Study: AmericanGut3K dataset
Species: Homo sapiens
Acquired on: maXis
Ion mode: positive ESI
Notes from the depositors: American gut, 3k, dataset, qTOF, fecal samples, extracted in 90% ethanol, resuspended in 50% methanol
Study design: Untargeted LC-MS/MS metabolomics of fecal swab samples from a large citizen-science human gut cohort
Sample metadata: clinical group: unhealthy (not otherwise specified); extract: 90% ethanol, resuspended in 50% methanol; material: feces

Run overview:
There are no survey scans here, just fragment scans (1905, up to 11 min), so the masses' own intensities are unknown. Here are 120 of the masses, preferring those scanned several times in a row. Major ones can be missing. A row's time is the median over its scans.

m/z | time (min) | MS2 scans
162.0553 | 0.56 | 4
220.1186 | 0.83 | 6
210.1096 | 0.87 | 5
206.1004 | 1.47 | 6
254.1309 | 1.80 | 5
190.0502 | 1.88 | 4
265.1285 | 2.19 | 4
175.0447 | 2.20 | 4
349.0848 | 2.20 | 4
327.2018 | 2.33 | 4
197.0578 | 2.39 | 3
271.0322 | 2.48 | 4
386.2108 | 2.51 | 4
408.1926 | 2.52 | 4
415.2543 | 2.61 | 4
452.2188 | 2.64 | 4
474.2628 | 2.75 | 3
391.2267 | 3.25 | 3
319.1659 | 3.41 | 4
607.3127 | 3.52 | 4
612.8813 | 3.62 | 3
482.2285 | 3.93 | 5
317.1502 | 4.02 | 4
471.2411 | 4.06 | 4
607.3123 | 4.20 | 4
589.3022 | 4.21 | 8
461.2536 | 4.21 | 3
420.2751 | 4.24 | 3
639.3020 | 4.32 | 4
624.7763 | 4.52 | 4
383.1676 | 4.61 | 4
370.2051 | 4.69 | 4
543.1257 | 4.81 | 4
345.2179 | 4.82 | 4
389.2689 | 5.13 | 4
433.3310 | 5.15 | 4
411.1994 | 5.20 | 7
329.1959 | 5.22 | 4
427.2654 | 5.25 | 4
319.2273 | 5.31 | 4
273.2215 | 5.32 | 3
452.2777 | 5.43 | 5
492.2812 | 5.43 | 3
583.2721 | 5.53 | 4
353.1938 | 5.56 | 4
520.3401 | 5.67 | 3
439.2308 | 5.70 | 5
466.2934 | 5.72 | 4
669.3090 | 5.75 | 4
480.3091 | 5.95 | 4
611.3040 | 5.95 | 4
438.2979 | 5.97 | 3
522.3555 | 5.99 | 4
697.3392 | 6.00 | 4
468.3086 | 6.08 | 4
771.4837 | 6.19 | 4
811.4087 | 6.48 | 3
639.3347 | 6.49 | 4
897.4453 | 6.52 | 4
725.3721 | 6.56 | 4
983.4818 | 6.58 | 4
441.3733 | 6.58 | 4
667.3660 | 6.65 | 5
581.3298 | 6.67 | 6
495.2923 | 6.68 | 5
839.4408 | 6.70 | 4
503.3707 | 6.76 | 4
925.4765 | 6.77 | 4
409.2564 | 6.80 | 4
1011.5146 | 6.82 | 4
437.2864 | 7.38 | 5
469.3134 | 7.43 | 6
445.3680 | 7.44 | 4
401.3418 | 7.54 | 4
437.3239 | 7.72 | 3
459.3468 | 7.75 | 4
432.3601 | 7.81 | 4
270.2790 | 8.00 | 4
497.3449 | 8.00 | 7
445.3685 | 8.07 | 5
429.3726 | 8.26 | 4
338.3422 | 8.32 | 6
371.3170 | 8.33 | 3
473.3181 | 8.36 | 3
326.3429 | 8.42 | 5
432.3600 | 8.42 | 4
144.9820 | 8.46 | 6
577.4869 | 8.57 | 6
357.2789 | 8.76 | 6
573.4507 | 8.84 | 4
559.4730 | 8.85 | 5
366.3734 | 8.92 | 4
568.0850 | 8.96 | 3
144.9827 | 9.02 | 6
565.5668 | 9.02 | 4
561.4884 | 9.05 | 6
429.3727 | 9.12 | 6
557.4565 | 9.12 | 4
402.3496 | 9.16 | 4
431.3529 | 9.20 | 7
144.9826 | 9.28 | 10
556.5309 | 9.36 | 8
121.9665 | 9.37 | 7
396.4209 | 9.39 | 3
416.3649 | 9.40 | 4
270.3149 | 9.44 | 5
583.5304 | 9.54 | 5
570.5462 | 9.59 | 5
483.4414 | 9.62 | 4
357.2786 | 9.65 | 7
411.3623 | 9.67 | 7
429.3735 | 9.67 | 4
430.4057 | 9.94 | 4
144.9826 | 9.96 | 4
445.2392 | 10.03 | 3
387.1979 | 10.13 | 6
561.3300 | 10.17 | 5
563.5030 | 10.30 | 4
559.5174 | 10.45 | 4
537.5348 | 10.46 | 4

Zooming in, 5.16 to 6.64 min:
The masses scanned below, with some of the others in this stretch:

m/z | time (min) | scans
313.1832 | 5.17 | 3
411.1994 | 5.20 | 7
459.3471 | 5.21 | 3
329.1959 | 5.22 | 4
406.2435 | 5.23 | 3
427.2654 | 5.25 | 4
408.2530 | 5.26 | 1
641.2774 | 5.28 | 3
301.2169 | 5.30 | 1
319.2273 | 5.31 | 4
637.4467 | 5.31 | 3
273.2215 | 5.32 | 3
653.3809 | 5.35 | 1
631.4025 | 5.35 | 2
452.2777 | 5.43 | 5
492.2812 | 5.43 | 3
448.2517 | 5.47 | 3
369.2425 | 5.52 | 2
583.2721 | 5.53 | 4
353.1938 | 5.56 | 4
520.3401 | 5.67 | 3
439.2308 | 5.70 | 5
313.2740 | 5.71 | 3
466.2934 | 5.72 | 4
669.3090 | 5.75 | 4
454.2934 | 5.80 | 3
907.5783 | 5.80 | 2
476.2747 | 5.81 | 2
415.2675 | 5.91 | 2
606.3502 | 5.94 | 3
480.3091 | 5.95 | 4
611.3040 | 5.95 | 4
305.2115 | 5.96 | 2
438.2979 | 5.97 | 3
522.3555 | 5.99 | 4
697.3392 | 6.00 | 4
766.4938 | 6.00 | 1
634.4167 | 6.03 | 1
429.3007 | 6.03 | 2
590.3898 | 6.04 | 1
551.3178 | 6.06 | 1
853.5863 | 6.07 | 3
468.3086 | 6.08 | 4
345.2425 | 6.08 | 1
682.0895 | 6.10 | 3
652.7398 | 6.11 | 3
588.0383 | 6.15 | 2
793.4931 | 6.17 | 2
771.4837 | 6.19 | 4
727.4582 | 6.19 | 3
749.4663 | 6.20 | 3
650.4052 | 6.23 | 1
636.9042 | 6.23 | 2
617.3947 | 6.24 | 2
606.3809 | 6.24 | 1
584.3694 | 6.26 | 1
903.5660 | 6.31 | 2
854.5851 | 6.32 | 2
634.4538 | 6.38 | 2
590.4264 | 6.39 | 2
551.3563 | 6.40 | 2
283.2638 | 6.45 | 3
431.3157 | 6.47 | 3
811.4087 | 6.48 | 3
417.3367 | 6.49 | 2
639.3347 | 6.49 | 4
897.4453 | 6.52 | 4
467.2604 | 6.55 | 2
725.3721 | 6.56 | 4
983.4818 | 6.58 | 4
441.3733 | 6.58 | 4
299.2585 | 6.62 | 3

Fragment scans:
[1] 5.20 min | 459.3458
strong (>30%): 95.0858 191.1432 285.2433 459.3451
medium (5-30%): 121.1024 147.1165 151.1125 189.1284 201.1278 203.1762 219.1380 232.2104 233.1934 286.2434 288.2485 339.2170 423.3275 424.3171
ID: Tentative composition C29H47O4+. (p = 0.83).
Assigned peaks:
459.3451: C29H47O4+ precursor
423.3275: C29H43O2+ (loss of 2 H2O)
285.2433: C17H33O3+ (loss of C12H14O)
219.1380: C14H19O2+
201.1278: C14H17O+
191.1432: C13H19O+
147.1165: C11H15+
95.0858: C7H11+

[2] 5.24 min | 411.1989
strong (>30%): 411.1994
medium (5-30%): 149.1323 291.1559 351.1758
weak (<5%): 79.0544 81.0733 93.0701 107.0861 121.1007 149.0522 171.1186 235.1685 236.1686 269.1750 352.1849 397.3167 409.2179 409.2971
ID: Likely formula C19H32O8 ([M+Na]+, ion C19H32NaO8+). (p = 0.92). Class: Carboxylic acids and derivatives.
Assigned peaks:
411.1994: C19H32NaO8+ precursor
351.1758: C17H28NaO6+ (loss of C2H4O2)
291.1559: C15H24NaO4+ (loss of C4H8O4)
269.1750: C15H25O4+ (loss of C4H7NaO4)
235.1685: C15H23O2+ (loss of C4H9NaO6)
149.1323: C11H17+
121.1007: C9H13+
107.0861: C8H11+
93.0701: C7H9+
79.0544: C6H7+

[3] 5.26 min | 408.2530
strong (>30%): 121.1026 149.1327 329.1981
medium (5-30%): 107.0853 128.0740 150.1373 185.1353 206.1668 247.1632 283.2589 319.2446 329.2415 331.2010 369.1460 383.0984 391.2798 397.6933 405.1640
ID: Tentative composition C26H34NO3+.

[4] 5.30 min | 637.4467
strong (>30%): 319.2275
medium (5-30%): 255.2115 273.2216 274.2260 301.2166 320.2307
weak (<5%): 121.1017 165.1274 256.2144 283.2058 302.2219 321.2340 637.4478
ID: The ion is C40H61O6+. (p = 1.00).
Assigned peaks:
637.4478: C40H61O6+ precursor
319.2275: C20H31O3+
301.2166: C20H29O2+
273.2216: C19H29O+
255.2115: C19H27+

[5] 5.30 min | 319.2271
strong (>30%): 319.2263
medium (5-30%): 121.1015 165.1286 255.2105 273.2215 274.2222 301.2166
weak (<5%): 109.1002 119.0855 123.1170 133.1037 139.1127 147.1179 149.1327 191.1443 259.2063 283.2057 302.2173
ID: The ion is C20H31O3+. (p = 1.00). Class: Prenol lipids.
Assigned peaks:
319.2263: C20H31O3+ precursor
301.2166: C20H29O2+ (loss of H2O)
283.2057: C20H27O+ (loss of 2 H2O)
273.2215: C19H29O+ (loss of CH2O2)
259.2063: C18H27O+ (loss of C2H4O2)
255.2105: C19H27+ (loss of CH2O2 + H2O)
149.1327: C11H17+ (loss of C9H14O3)
123.1170: C9H15+ (loss of C11H16O3)
121.1015: C9H13+ (loss of C11H18O3)
119.0855: C9H11+
109.1002: C8H13+

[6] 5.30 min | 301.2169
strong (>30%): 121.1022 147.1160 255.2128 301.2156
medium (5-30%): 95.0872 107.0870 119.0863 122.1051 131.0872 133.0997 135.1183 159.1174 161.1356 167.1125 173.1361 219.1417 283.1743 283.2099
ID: The ion is C20H29O2+. This scan alone may not settle the call.

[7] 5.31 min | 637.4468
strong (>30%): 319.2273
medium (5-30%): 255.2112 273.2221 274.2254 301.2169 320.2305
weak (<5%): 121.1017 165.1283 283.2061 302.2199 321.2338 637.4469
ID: The ion is C40H61O6+. (p = 1.00).
Assigned peaks:
637.4469: C40H61O6+ precursor
319.2273: C20H31O3+
301.2169: C20H29O2+
273.2221: C19H29O+
255.2112: C19H27+

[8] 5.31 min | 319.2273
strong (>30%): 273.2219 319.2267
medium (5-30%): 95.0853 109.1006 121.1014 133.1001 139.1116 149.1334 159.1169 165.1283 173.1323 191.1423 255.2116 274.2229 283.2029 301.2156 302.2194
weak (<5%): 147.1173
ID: The ion is C20H31O3+. (p = 1.00). Class: Prenol lipids.
Assigned peaks:
319.2267: C20H31O3+ precursor
301.2156: C20H29O2+ (loss of H2O)
273.2219: C19H29O+ (loss of CH2O2)
255.2116: C19H27+ (loss of CH2O2 + H2O)
191.1423: C13H19O+ (loss of C7H12O2)
173.1323: C13H17+ (loss of C7H14O3)
159.1169: C12H15+ (loss of C8H16O3)
147.1173: C11H15+ (loss of C9H16O3)
139.1116: C9H15O+ (loss of C11H16O2)
121.1014: C9H13+ (loss of C11H18O3)
109.1006: C8H13+
95.0853: C7H11+

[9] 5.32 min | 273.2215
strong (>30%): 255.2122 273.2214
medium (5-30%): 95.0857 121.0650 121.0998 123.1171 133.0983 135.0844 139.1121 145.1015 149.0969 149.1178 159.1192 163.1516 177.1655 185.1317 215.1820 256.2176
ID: The ion is C19H29O+.

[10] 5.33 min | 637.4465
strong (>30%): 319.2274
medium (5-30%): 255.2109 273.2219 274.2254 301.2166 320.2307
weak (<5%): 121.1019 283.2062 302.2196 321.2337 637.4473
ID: The ion is C40H61O6+. (p = 1.00).
Assigned peaks:
637.4473: C40H61O6+ precursor
319.2274: C20H31O3+
301.2166: C20H29O2+
273.2219: C19H29O+
255.2109: C19H27+

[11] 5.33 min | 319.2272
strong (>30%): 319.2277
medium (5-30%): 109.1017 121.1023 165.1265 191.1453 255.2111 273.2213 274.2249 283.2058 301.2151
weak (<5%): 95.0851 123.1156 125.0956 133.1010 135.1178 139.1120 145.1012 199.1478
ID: The ion is C20H31O3+. (p = 1.00).
Assigned peaks:
319.2277: C20H31O3+ precursor
301.2151: C20H29O2+ (loss of H2O)
283.2058: C20H27O+ (loss of 2 H2O)
273.2213: C19H29O+ (loss of CH2O2)
255.2111: C19H27+ (loss of CH2O2 + H2O)
199.1478: C15H19+ (loss of C5H12O3)
165.1265: C11H17O+ (loss of C9H14O2)
145.1012: C11H13+ (loss of C9H18O3)
139.1120: C9H15O+ (loss of C11H16O2)
125.0956: C8H13O+ (loss of C12H18O2)
123.1156: C9H15+ (loss of C11H16O3)
109.1017: C8H13+
95.0851: C7H11+

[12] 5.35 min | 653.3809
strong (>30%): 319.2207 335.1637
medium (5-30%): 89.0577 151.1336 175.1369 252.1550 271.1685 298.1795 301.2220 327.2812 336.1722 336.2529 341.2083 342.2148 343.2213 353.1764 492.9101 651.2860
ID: Tentative composition C40H54NaO6+. (p = 0.60).
Assigned peaks:
342.2148: C20H31NaO3+•
336.1722: C22H24O3+•
335.1637: C22H23O3+
271.1685: C18H23O2+

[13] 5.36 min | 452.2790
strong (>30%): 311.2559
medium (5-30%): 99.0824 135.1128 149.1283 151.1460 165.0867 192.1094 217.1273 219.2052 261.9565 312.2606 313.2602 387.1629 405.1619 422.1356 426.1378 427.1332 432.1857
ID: lysophosphatidylethanolamine; LPE 16:1; C21H42NO7P; [M+H]+. The chain is known only by its carbons and double bonds.
Assigned peaks:
311.2559: C19H35O3+ (loss of C2H8NO4P)

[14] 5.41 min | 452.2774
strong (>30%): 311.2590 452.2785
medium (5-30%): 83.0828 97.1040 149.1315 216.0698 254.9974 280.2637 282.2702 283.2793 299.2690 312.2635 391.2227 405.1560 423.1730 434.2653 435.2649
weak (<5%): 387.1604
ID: Fragments are those of a lysophosphatidylethanolamine. Mass fits LPE 16:1, C21H42NO7P, as [M+H]+.
Assigned peaks:
452.2785: C21H43NO7P+ precursor
434.2653: C21H41NO6P+ (loss of H2O)
391.2227: C19H36O6P+ (loss of C2H7NO)
311.2590: C19H35O3+ (loss of C2H8NO4P)
280.2637: C18H34NO+ (loss of C3H9O6P)
149.1315: C11H17+

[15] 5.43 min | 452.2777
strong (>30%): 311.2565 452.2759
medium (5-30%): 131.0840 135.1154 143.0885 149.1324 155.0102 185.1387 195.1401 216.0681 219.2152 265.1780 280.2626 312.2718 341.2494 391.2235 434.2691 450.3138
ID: Level 3: LPE 16:1 | C21H42NO7P | [M+H]+.
Assigned peaks:
452.2759: C21H43NO7P+ precursor
391.2235: C19H36O6P+ (loss of C2H7NO)
311.2565: C19H35O3+ (loss of C2H8NO4P)
280.2626: C18H34NO+ (loss of C3H9O6P)
155.0102: C3H8O5P+
149.1324: C11H17+

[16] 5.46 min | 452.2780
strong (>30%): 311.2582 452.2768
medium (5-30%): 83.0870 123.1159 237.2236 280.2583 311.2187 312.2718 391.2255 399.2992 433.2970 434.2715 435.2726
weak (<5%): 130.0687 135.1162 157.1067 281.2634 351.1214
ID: Level 3: LPE 16:1 | C21H42NO7P | [M+H]+.
Assigned peaks:
452.2768: C21H43NO7P+ precursor
391.2255: C19H36O6P+ (loss of C2H7NO)
311.2582: C19H35O3+ (loss of C2H8NO4P)
135.1162: C10H15+
123.1159: C9H15+

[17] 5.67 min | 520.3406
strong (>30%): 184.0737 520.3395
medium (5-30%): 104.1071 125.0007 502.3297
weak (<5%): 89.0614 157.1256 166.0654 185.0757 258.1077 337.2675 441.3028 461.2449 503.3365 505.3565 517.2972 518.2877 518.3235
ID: LPC 18:2, C26H50NO7P, [M+H]+; lysophosphatidylcholine by its class-specific fragments.
Assigned peaks:
520.3395: C26H51NO7P+ precursor
502.3297: C26H49NO6P+ (loss of H2O)
184.0737: C5H15NO4P+
166.0654: C12H8N+
104.1071: C5H14NO+

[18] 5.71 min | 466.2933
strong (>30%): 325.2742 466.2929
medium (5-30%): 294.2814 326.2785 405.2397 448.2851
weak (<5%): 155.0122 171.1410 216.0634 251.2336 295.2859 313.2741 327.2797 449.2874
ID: lysophosphatidylethanolamine; LPE 17:1; C22H44NO7P; [M+H]+. The chain is known only by its carbons and double bonds.
Assigned peaks:
466.2929: C22H45NO7P+ precursor
405.2397: C20H38O6P+ (loss of C2H7NO)
325.2742: C20H37O3+ (loss of C2H8NO4P)
313.2741: C19H37O3+ (loss of C3H8NO4P)
216.0634: C5H15NO6P+

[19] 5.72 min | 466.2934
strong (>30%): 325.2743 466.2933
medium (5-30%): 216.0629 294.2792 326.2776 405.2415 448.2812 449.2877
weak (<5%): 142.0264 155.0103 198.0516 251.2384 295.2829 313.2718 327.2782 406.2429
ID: [M+H]+ of LPE 17:1, C22H44NO7P (rule-based lipid annotation).
Assigned peaks:
466.2933: C22H45NO7P+ precursor
448.2812: C22H43NO6P+ (loss of H2O)
405.2415: C20H38O6P+ (loss of C2H7NO)
325.2743: C20H37O3+ (loss of C2H8NO4P)
294.2792: C19H36NO+ (loss of C3H9O6P)
216.0629: C5H15NO6P+

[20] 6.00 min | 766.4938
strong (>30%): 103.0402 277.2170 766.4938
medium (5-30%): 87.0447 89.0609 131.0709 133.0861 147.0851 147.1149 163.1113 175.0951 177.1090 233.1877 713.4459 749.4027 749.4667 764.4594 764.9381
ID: Tentative composition C38H72NO14+.

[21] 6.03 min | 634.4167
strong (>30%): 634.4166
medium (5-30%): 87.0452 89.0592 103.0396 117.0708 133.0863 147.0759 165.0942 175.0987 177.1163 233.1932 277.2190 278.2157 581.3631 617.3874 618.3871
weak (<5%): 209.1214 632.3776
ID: Tentative composition C32H60NO11+.

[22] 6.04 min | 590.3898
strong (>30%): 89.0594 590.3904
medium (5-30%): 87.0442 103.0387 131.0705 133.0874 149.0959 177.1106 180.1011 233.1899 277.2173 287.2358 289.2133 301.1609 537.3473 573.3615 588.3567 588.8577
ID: Mass differences fit NH3 to 573.3615. Low-mass fragments fit 131.0705 C6H11O3+, 103.0387 C4H7O3+, 89.0594 C4H9O2+, 87.0442 C4H7O2+. Possible markers: 89.0594 (polyethylene glycol unit).

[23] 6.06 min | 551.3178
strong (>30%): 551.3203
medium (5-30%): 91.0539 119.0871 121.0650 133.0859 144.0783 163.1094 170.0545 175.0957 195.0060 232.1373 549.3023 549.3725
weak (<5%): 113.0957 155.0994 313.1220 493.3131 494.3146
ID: Low-mass fragments fit 121.0650 C8H9O+, 91.0539 C7H7+. Possible markers: 91.0539 (benzyl or tropylium).

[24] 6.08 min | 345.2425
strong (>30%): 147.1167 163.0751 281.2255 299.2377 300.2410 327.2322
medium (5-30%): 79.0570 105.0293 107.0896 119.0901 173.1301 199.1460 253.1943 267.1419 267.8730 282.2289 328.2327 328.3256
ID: The ion is C22H33O3+. This scan alone may not settle the call. (p = 0.96).
Assigned peaks:
327.2322: C22H31O2+ (loss of H2O)
299.2377: C21H31O+ (loss of CH2O2)
281.2255: C21H29+ (loss of CH2O2 + H2O)
253.1943: C19H25+ (loss of C3H8O3)
163.0751: C10H11O2+ (loss of C12H22O)
147.1167: C11H15+ (loss of C11H18O3)

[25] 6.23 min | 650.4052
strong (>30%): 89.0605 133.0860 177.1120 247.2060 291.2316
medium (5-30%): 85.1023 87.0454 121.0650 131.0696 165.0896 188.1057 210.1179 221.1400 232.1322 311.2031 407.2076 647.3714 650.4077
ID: Tentative composition C30H61NNaO12+. Another ion of the same compound would help confirm this. (p = 0.72).
Assigned peaks:
650.4077: C30H61NNaO12+ precursor
291.2316: C19H31O2+
247.2060: C17H27O+
232.1322: C14H18NO2+
221.1400: C13H19NO2+•
188.1057: C12H14NO+
177.1120: C8H17O4+
165.0896: C10H13O2+
131.0696: C6H11O3+
121.0650: C8H9O+
89.0605: C4H9O2+

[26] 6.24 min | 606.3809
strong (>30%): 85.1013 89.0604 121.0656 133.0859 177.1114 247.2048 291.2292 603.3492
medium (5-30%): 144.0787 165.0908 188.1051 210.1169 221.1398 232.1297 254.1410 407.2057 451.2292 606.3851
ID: Low-mass fragments fit 89.0604 C4H9O2+, 85.1013 C6H13+. Possible markers: 89.0604 (polyethylene glycol unit).

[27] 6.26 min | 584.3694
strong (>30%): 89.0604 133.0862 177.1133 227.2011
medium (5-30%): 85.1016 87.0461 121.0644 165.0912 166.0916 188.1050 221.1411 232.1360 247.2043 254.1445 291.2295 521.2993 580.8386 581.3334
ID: Low-mass fragments fit 89.0604 C4H9O2+, 85.1016 C6H13+. Possible markers: 89.0604 (polyethylene glycol unit).

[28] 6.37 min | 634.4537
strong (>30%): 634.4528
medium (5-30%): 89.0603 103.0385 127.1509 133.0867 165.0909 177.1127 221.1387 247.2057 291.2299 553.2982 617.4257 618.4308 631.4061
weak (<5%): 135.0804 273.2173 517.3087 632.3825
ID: [M+NH4]+ of C33H60O10: Nonoxynol-9, CCCCCCCCCc1ccc(OCCOCCOCCOCCOCCOCCOCCOCCOCCO)cc1, or an isomer much like it. (p = 0.92).
Structure candidates for C33H60O10 [M+NH4]+, most likely first:
Nonoxynol-9, CCCCCCCCCc1ccc(OCCOCCOCCOCCOCCOCCOCCOCCOCCO)cc1, p=0.42
CCCCCCC(C)(C)c1ccc(OCCOCCOCCOCCOCCOCCOCCOCCOCCO)cc1, p=0.08
CCC(C)CC(C)(CC)c1ccc(OCCOCCOCCOCCOCCOCCOCCOCCOCCO)cc1, p=0.04
other, p=0.46
Assigned peaks:
634.4528: C33H64NO10+ precursor
617.4257: C33H61O10+ (loss of NH3)
291.2299: C19H31O2+
247.2057: C17H27O+
221.1387: C10H21O5+
177.1127: C8H17O4+
165.0909: C10H13O2+
135.0804: C9H11O+
103.0385: C4H7O3+
89.0603: C4H9O2+

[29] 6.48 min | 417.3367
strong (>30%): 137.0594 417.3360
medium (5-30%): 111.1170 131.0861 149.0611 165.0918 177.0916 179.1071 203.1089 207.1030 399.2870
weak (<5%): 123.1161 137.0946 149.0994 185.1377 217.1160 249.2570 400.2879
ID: The ion is C27H45O3+. (p = 0.93).
Structure candidates for C27H46O4 [M+H-H2O]+, most likely first:
[16]-Gingerol, CCCCCCCCCCCCCCCC(O)CC(=O)CCc1ccc(O)c(OC)c1, p=0.29
other, p=0.71
Assigned peaks:
417.3360: C27H45O3+ precursor
249.2570: C18H33+ (loss of C9H12O3)
179.1071: C11H15O2+
177.0916: C11H13O2+
137.0594: C8H9O2+
131.0861: C10H11+
123.1161: C9H15+
111.1170: C8H15+

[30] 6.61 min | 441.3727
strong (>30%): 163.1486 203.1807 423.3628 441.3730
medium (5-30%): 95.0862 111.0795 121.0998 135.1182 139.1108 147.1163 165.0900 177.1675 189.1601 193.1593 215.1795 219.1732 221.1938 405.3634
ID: The ion is C30H49O2+. (p = 1.00).
Assigned peaks:
441.3730: C30H49O2+ precursor
423.3628: C30H47O+ (loss of H2O)
219.1732: C15H23O+
215.1795: C16H23+
193.1593: C13H21O+
165.0900: C10H13O2+
163.1486: C12H19+
147.1163: C11H15+
139.1108: C9H15O+
111.0795: C7H11O+
95.0862: C7H11+

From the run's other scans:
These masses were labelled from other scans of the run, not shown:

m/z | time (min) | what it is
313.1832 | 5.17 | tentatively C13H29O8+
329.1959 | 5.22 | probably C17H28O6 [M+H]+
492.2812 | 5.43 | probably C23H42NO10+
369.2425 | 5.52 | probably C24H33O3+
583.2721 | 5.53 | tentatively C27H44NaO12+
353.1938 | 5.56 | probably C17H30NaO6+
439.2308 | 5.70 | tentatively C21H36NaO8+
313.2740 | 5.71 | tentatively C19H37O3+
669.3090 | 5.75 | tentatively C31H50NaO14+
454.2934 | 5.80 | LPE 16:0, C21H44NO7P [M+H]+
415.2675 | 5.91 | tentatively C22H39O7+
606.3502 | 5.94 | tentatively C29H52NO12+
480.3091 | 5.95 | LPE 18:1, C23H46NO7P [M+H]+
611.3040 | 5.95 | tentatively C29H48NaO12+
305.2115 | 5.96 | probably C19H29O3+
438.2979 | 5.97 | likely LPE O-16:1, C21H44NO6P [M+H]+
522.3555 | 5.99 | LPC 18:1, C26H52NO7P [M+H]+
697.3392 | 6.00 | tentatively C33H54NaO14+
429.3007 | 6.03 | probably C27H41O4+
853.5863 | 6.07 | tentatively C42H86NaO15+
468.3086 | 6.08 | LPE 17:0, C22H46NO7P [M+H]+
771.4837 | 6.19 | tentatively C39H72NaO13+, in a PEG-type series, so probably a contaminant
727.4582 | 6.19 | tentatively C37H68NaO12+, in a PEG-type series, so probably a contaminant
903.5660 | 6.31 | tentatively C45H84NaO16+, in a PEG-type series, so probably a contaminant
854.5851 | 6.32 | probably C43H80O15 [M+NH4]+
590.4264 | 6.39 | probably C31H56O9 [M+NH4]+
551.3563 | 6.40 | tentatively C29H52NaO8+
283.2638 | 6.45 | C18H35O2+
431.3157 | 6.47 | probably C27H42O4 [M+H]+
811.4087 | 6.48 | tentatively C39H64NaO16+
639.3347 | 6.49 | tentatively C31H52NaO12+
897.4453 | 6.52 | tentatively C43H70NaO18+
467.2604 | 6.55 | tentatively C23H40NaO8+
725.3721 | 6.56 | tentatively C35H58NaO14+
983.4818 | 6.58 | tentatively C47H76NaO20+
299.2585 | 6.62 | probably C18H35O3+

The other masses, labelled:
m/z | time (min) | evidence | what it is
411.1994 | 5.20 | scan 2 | probably C19H32O8 [M+Na]+
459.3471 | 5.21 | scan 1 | tentatively C29H47O4+
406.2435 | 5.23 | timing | probably [M+NH4]+ of the molecule that gives 411.1994 (C19H32O8)
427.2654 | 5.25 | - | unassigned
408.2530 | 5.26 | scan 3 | tentatively C26H34NO3+
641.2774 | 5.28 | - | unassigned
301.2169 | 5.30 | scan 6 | probably C20H29O2+
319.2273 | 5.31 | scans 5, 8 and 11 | C20H31O3+
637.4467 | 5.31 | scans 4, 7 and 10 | C40H61O6+
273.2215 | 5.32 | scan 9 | probably C19H29O+
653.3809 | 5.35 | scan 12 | tentatively C40H54NaO6+
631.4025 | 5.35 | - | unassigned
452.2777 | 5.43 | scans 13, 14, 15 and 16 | LPE 16:1, C21H42NO7P [M+H]+
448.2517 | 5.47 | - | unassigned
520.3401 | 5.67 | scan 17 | LPC 18:2, C26H50NO7P [M+H]+
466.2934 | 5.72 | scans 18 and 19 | LPE 17:1, C22H44NO7P [M+H]+
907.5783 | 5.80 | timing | probably [2M+H]+ of the molecule that gives 454.2934 (LPE 16:0)
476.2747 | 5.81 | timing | probably [M+Na]+ of the molecule that gives 454.2934 (LPE 16:0)
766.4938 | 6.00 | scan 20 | tentatively C38H72NO14+
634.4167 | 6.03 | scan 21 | tentatively C32H60NO11+
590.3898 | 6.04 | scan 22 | unassigned
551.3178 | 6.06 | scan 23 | unassigned
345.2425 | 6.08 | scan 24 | probably C22H33O3+
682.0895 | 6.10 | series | probably an ethoxylated polymer, one of a series 44.026 Da apart in neutral mass
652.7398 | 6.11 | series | probably an ethoxylated polymer, one of a series 44.026 Da apart in neutral mass
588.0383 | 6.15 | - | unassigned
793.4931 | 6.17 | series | probably an ethoxylated polymer, one of a series 44.026 Da apart in neutral mass
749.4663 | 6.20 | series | probably an ethoxylated polymer, one of a series 44.026 Da apart in neutral mass
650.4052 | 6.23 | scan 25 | tentatively C30H61NNaO12+
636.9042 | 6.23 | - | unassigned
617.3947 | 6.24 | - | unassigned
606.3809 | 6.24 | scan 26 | unassigned
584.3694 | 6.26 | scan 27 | unassigned
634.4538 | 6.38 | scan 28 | Nonoxynol-9 or an isomer, C33H60O10 [M+NH4]+, usually a lab contaminant
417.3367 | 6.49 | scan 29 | C27H45O3+
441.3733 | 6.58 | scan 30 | C30H49O2+

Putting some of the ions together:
- At 5.20 min, 2 masses probably come from one molecule, C19H32O8: 411.1994 [M+Na]+ and 406.2435 [M+NH4]+.
- At 5.80 min, 3 masses probably come from one molecule, LPE 16:0 (C21H44NO7P): 454.2934 [M+H]+, 476.2747 [M+Na]+ and 907.5783 [2M+H]+.